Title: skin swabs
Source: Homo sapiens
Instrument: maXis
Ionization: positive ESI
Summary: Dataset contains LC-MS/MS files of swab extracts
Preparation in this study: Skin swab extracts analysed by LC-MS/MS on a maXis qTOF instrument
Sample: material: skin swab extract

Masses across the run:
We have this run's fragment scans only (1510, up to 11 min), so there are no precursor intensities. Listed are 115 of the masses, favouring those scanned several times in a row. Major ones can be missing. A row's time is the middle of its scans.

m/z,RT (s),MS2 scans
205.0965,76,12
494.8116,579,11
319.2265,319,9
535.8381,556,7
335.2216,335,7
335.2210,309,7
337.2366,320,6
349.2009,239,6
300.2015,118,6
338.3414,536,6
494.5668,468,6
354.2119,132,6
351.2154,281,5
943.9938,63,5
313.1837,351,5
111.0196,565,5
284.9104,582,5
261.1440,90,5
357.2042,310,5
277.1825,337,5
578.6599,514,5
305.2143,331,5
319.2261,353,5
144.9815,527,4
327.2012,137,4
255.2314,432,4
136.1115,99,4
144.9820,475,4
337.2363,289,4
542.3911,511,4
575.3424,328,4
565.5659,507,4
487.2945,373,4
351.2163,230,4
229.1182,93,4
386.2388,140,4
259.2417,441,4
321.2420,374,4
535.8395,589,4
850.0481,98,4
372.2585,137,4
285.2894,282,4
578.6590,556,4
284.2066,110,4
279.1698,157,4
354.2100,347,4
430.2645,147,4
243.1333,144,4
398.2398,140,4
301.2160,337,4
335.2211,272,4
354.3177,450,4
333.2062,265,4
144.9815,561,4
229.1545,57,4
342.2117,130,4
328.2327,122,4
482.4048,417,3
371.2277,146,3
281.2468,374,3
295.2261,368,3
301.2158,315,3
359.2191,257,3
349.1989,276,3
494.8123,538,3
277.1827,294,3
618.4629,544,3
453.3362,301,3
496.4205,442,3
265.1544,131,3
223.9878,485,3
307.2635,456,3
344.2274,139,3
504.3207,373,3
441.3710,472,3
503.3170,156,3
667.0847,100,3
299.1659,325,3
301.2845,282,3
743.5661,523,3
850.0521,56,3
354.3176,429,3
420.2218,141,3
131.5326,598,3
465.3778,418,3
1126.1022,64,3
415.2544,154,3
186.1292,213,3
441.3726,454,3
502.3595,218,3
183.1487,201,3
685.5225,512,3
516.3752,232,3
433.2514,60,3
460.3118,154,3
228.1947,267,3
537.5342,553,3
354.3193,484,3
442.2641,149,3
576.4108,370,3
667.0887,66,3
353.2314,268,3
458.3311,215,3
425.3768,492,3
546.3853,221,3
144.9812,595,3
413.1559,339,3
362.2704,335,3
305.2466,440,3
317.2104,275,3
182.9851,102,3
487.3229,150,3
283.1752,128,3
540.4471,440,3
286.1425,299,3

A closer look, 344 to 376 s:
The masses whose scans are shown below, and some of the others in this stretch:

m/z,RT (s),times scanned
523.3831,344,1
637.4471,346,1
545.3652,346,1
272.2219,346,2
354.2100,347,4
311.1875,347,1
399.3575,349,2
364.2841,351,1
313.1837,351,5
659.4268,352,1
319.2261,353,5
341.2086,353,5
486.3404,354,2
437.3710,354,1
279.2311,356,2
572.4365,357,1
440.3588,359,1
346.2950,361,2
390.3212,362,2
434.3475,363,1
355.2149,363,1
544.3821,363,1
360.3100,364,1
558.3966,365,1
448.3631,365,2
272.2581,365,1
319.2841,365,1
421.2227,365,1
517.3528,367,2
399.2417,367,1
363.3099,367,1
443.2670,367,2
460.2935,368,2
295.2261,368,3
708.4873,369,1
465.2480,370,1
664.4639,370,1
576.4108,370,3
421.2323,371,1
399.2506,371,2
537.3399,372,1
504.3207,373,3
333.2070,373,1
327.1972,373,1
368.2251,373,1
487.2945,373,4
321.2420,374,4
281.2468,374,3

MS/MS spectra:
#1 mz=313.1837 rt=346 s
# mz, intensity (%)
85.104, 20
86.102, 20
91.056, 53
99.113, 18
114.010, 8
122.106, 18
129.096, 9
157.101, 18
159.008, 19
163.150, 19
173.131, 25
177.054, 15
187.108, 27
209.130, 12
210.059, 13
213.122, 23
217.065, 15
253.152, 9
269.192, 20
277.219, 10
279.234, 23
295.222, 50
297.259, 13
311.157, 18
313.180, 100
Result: Mass differences fit CO2 to 269.192. By mass alone: 163.150 C12H19+.

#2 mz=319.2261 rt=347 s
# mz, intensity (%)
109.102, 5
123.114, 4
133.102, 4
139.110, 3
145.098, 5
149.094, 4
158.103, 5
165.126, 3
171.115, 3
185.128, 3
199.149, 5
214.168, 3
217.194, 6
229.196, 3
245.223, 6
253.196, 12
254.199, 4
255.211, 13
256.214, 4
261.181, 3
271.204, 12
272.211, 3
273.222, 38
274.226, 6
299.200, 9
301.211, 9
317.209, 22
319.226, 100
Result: Mass differences fit CH2O2 to 273.222, CH2O2 + H2O to 255.211. Ion C20H31O3+, likely [M+H]+ of C20H30O3; structure open.

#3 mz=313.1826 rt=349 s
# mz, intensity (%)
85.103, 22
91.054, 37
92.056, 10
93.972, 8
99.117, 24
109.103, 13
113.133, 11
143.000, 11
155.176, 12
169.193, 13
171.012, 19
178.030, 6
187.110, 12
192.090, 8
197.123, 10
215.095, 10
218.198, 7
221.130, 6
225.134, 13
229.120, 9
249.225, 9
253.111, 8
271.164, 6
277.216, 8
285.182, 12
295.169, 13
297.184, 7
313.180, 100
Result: By mass alone: 169.193 C12H25+, 113.133 C8H17+, 109.103 C8H13+, 99.117 C7H15+, 85.103 C6H13+.

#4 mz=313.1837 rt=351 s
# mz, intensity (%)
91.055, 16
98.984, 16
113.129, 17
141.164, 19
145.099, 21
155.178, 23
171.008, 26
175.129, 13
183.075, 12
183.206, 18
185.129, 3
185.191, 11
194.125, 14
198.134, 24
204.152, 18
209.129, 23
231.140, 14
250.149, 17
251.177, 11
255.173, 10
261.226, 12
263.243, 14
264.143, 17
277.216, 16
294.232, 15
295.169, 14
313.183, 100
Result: By mass alone: 155.178 C11H23+, 141.164 C10H21+.

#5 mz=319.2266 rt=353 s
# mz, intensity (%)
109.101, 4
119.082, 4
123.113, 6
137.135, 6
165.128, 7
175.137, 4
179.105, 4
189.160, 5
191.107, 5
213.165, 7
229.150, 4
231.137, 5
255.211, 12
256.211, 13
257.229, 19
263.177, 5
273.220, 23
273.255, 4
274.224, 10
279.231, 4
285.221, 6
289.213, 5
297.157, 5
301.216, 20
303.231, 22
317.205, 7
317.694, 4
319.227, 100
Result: Mass differences fit H2O to 301.216, CH2O2 to 273.220, CH2O2 + H2O to 255.211. Fragment formulas: 301.216 C20H29O2+, 273.220 C19H29O+, 257.229 C19H29+, 255.211 C19H27+, 213.165 C16H21+, 165.128 C11H17O+. The ion is C20H31O3+.

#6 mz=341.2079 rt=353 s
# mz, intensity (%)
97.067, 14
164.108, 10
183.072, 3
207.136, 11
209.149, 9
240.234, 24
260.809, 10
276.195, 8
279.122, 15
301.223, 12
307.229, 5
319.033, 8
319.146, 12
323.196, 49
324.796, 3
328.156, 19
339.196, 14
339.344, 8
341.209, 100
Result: Comes out with scan 2, and together they fit one molecule, C20H30O3, as [M+H]+ there and [M+Na]+ here. That would make the ion C20H30NaO3+.

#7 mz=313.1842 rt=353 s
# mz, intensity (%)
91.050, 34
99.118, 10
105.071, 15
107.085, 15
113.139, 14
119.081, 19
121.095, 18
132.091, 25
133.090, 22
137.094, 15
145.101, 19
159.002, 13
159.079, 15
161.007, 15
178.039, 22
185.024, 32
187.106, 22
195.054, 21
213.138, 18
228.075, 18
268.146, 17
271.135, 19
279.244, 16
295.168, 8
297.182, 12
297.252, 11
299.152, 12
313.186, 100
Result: Mass differences fit C3H6 to 271.135. By mass alone: 121.095 C4H13N2O2+, 99.118 C7H15+.

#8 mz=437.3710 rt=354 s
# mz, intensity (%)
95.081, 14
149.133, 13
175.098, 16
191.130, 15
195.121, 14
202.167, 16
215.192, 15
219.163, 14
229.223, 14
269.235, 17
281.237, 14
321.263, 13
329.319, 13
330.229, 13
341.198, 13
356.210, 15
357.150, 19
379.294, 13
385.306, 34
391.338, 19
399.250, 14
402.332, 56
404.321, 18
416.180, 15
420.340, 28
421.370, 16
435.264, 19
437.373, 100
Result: Mass differences fit H2O + NH3 to 402.332.

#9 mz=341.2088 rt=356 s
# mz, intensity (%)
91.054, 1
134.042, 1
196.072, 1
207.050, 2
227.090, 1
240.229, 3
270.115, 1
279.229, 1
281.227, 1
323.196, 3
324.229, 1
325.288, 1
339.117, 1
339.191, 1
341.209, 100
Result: Appears at about the same time as scan 2, and together they fit one molecule, C20H30O3, as [M+H]+ there and [M+Na]+ here. So this ion is probably C20H30NaO3+.

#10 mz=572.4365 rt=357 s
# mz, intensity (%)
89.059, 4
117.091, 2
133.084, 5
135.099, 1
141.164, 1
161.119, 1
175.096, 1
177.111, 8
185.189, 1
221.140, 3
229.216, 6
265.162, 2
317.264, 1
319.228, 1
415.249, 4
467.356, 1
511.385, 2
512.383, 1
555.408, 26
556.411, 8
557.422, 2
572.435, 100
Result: Mass differences fit NH3 to 555.408. Peaks explained: 555.408 C28H59O10+, 229.216 C14H29O2+, 177.111 C8H17O4+. Tentative composition C28H62NO10+.
Structure candidates for C28H58O10 [M+NH4]+, most likely first:
  CCCCCCCCCCOCCOCCOCCOCCOCCOCCOCCOCCOCCO (38%)
  not listed (62%)

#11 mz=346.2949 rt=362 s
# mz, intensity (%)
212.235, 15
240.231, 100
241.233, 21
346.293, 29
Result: Ion C19H40NO4+, likely [M+H]+ of C19H39NO4; structure open. A better scan would help confirm this.
Structure candidates for C19H39NO4 [M+H]+, most likely first:
  CCCCCCCCCCCCN(C=O)CCOCCOCCO (in silico) (11%)
  not listed (89%)

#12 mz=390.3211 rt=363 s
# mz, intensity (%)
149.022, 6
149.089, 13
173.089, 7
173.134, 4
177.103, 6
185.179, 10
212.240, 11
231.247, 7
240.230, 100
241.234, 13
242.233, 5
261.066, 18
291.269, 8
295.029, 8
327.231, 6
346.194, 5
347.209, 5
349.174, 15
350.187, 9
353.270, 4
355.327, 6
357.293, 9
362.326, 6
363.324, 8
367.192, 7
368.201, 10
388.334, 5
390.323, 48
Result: Ion C21H44NO5+, likely [M+H]+ of C21H43NO5; structure open. A better scan would help confirm this.
Structure candidates for C21H43NO5 [M+H]+, most likely first:
  CCCCCCCCCCCCN(C=O)CCOCCOCCOCCO (in silico) (16%)
  not listed (84%)

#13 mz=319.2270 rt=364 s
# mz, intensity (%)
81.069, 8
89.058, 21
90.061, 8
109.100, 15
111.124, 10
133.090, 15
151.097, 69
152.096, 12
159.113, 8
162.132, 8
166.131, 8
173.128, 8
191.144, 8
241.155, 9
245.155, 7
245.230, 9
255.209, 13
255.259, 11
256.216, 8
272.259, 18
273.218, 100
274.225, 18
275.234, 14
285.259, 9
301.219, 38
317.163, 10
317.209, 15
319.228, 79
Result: Mass differences fit CH2O2 + H2O to 255.209. Ion C20H31O3+, likely [M+H]+ of C20H30O3; structure open.
Structure candidates for C20H30O3 [M+H]+, most likely first:
  Isosteviol, CC12CCC3C(CCC4C(C)(C(=O)O)CCCC34C)(CC1=O)C2 (25%)
  not listed (75%)

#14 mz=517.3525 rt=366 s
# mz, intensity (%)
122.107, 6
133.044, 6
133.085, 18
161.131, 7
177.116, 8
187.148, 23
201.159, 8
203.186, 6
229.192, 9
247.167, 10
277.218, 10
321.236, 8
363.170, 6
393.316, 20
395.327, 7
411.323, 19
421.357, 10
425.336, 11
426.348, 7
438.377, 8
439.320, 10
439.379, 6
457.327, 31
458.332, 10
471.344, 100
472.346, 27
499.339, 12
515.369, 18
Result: The ion is C31H49O6+.

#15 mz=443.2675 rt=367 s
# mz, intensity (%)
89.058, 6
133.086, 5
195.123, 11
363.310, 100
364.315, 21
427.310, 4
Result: Mass differences fit SO3 to 363.310. Peaks explained: 363.310 C20H43O5+, 195.123 C8H19O5+, 133.086 C6H13O3+, 89.058 C4H9O2+. [M+H]+ of C20H42O8S; probably CCCCCCCCCCCCOCCOCCOCCOCCOS(=O)(=O)O or a near isomer. Likely class: Organic sulfuric acids and derivatives.

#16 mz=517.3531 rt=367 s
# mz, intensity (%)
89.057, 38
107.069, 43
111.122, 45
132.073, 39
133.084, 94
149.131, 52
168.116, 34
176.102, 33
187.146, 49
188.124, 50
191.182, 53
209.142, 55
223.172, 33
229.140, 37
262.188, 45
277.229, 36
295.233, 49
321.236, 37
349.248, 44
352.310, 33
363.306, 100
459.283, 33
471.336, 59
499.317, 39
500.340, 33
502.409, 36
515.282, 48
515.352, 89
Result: The ion is C31H49O6+. A better scan would help confirm this. Much of the strong signal is not assigned to this ion.

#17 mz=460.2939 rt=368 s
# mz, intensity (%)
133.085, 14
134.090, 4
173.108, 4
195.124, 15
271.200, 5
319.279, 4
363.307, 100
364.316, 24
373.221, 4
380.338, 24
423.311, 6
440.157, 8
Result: Comes out with scan 15, and together they fit one molecule, C20H42O8S, as [M+H]+ there and [M+NH4]+ here. Mass differences fit SO3 to 380.338. Tentatively CCCCCCCCCCCCOCCOCCOCCOCCOS(=O)(=O)O or a related isomer (C20H42O8S, [M+NH4]+). This ion alone may not settle the call.

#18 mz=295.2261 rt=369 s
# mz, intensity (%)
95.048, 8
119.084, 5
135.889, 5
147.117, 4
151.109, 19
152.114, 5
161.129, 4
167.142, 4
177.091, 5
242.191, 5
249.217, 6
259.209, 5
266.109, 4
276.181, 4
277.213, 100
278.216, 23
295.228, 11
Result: Peaks explained: 277.213 C18H29O2+, 167.142 C11H19O+, 147.117 C11H15+, 119.084 C9H11+, 95.048 C6H7O+. Ion C18H31O3+, likely [M+H]+ of C18H30O3; structure open.

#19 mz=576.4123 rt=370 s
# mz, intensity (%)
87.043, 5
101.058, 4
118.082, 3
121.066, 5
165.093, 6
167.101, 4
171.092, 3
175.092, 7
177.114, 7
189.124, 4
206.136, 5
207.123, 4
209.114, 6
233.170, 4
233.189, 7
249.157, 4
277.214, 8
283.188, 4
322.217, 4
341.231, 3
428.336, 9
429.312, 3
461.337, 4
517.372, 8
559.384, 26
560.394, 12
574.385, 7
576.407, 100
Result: Mass differences fit NH3 to 559.384. By mass alone: 87.043 C4H7O2+.

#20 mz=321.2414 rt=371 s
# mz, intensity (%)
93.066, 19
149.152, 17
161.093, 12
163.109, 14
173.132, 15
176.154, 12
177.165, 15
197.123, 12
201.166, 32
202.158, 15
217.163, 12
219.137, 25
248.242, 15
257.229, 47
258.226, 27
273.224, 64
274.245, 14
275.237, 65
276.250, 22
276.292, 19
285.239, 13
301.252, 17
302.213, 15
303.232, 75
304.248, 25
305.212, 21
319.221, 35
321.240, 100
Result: Mass differences fit H2O to 303.232, CH2O2 to 275.237. Assigned ions: 305.212 C19H29O3+, 303.232 C20H31O2+, 275.237 C19H31O+, 257.229 C19H29+, 219.137 C14H19O2+, 201.166 C15H21+. The ion is C20H33O3+. May be an in-source fragment.

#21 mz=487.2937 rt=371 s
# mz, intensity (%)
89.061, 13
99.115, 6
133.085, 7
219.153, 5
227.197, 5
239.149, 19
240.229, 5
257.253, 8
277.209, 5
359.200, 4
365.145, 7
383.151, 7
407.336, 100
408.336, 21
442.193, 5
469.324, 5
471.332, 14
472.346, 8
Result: Mass differences fit SO3 to 407.336. [M+H]+ of C22H46O9S; probably C12-alkyl-5-ethoxy-sulfate, CCCCCCCCCCCCOCCOCCOCCOCCOCCOS(=O)(=O)O or a near isomer. Likely class: Organic sulfuric acids and derivatives. A better scan would help confirm this.

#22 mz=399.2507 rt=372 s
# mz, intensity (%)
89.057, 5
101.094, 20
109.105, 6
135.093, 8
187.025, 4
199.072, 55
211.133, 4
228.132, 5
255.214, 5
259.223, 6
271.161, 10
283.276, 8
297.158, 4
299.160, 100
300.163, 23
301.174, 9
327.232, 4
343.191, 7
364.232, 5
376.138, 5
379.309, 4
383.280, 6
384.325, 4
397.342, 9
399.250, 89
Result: [M+H]+ of C18H39O7P; best candidate, uncertain: Tri(butoxyethyl)phosphate, CCCCOCCOP(=O)(OCCOCCCC)OCCOCCCC. A better scan would help confirm this.
Structure candidates for C18H39O7P [M+H]+, most likely first:
  Tri(butoxyethyl)phosphate, CCCCOCCOP(=O)(OCCOCCCC)OCCOCCCC (59%)
  tris(pentoxymethyl) phosphate, CCCCCOCOP(=O)(OCOCCCCC)OCOCCCCC (4%)
  tris(3-propoxypropyl) phosphate, CCCOCCCOP(=O)(OCCCOCCC)OCCCOCCC (3%)
  not listed (34%)

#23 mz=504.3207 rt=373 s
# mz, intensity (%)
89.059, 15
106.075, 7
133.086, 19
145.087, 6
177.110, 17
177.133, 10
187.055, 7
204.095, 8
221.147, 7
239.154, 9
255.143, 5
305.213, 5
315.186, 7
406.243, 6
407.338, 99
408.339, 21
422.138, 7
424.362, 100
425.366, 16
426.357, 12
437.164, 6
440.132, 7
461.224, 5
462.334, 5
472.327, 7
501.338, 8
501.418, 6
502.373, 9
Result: Elutes with scan 21, and together they fit one molecule, C22H46O9S, as [M+H]+ there and [M+NH4]+ here. That would make the ion C22H50NO9S+.

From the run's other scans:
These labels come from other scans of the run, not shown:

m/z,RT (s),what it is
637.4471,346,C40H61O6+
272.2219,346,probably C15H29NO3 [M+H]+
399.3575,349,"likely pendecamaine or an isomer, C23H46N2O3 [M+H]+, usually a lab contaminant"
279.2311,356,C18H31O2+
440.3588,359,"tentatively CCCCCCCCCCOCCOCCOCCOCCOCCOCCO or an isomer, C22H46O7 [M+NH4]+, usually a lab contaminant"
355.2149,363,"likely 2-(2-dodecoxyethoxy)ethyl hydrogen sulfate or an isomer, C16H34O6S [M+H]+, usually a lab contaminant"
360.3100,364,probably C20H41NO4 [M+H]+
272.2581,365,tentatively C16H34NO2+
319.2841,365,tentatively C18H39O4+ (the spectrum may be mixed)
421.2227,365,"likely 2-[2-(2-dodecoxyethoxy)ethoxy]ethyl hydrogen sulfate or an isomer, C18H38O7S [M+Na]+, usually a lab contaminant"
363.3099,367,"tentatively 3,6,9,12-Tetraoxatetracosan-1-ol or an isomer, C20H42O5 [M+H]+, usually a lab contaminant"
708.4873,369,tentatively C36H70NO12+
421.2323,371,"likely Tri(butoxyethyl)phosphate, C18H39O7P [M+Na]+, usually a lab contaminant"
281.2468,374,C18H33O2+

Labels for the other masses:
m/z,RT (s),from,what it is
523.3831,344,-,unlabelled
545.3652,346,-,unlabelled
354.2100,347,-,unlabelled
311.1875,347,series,"likely an ethoxylated polymer, one of a series with steps of C2H4O"
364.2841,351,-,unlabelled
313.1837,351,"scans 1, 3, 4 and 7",unlabelled
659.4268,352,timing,probably [2M+Na]+ of the molecule that gives 319.2261 (C20H30O3)
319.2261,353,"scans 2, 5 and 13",probably C20H30O3 [M+H]+
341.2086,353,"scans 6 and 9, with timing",probably [M+Na]+ of the molecule that gives 319.2261 (C20H30O3)
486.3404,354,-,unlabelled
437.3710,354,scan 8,unlabelled
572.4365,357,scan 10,tentatively C28H62NO10+
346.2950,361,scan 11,probably C19H39NO4 [M+H]+
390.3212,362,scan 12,probably C21H43NO5 [M+H]+
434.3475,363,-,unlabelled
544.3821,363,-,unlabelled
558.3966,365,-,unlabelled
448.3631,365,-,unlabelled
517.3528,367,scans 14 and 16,C31H49O6+
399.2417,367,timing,"probably [M+H]+ of the molecule that gives 421.2227 (C18H38O7S), usually a lab contaminant"
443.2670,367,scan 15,"likely CCCCCCCCCCCCOCCOCCOCCOCCOS(=O)(=O)O or an isomer, C20H42O8S [M+H]+, usually a lab contaminant"
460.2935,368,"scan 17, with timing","probably [M+NH4]+ of the molecule that gives 443.2670 (likely CCCCCCCCCCCCOCCOCCOCCOCCOS(=O)(=O)O or an isomer), usually a lab contaminant"
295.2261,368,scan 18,probably C18H30O3 [M+H]+
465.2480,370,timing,"probably [M+Na]+ of the molecule that gives 443.2670 (likely CCCCCCCCCCCCOCCOCCOCCOCCOS(=O)(=O)O or an isomer), usually a lab contaminant"
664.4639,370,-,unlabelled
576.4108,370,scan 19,unlabelled
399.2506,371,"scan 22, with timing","probably [M+H]+ of the molecule that gives 421.2323 (likely Tri(butoxyethyl)phosphate), usually a lab contaminant"
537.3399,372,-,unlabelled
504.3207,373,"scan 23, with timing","probably [M+NH4]+ of the molecule that gives 487.2945 (likely C12-alkyl-5-ethoxy-sulfate or an isomer), usually a lab contaminant"
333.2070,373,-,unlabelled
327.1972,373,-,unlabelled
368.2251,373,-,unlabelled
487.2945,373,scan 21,"likely C12-alkyl-5-ethoxy-sulfate or an isomer, C22H46O9S [M+H]+, usually a lab contaminant"
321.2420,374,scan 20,probably C20H33O3+

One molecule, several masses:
- At 353 s, 3 masses probably come from one molecule, C20H30O3: 319.2261 [M+H]+, 341.2086 [M+Na]+ and 659.4268 [2M+Na]+.
- At 365 s, 2 masses probably come from one molecule, likely 2-[2-(2-dodecoxyethoxy)ethoxy]ethyl hydrogen sulfate or an isomer (C18H38O7S), usually a lab contaminant: 421.2227 [M+Na]+ and 399.2417 [M+H]+.
- At 367 s, 3 masses probably come from one molecule, likely CCCCCCCCCCCCOCCOCCOCCOCCOS(=O)(=O)O or an isomer (C20H42O8S), usually a lab contaminant: 443.2670 [M+H]+, 465.2480 [M+Na]+ and 460.2935 [M+NH4]+.
- At 371 s, 2 masses probably come from one molecule, likely Tri(butoxyethyl)phosphate (C18H39O7P), usually a lab contaminant: 421.2323 [M+Na]+ and 399.2506 [M+H]+.
- At 373 s, 2 masses probably come from one molecule, likely C12-alkyl-5-ethoxy-sulfate or an isomer (C22H46O9S), usually a lab contaminant: 487.2945 [M+H]+ and 504.3207 [M+NH4]+.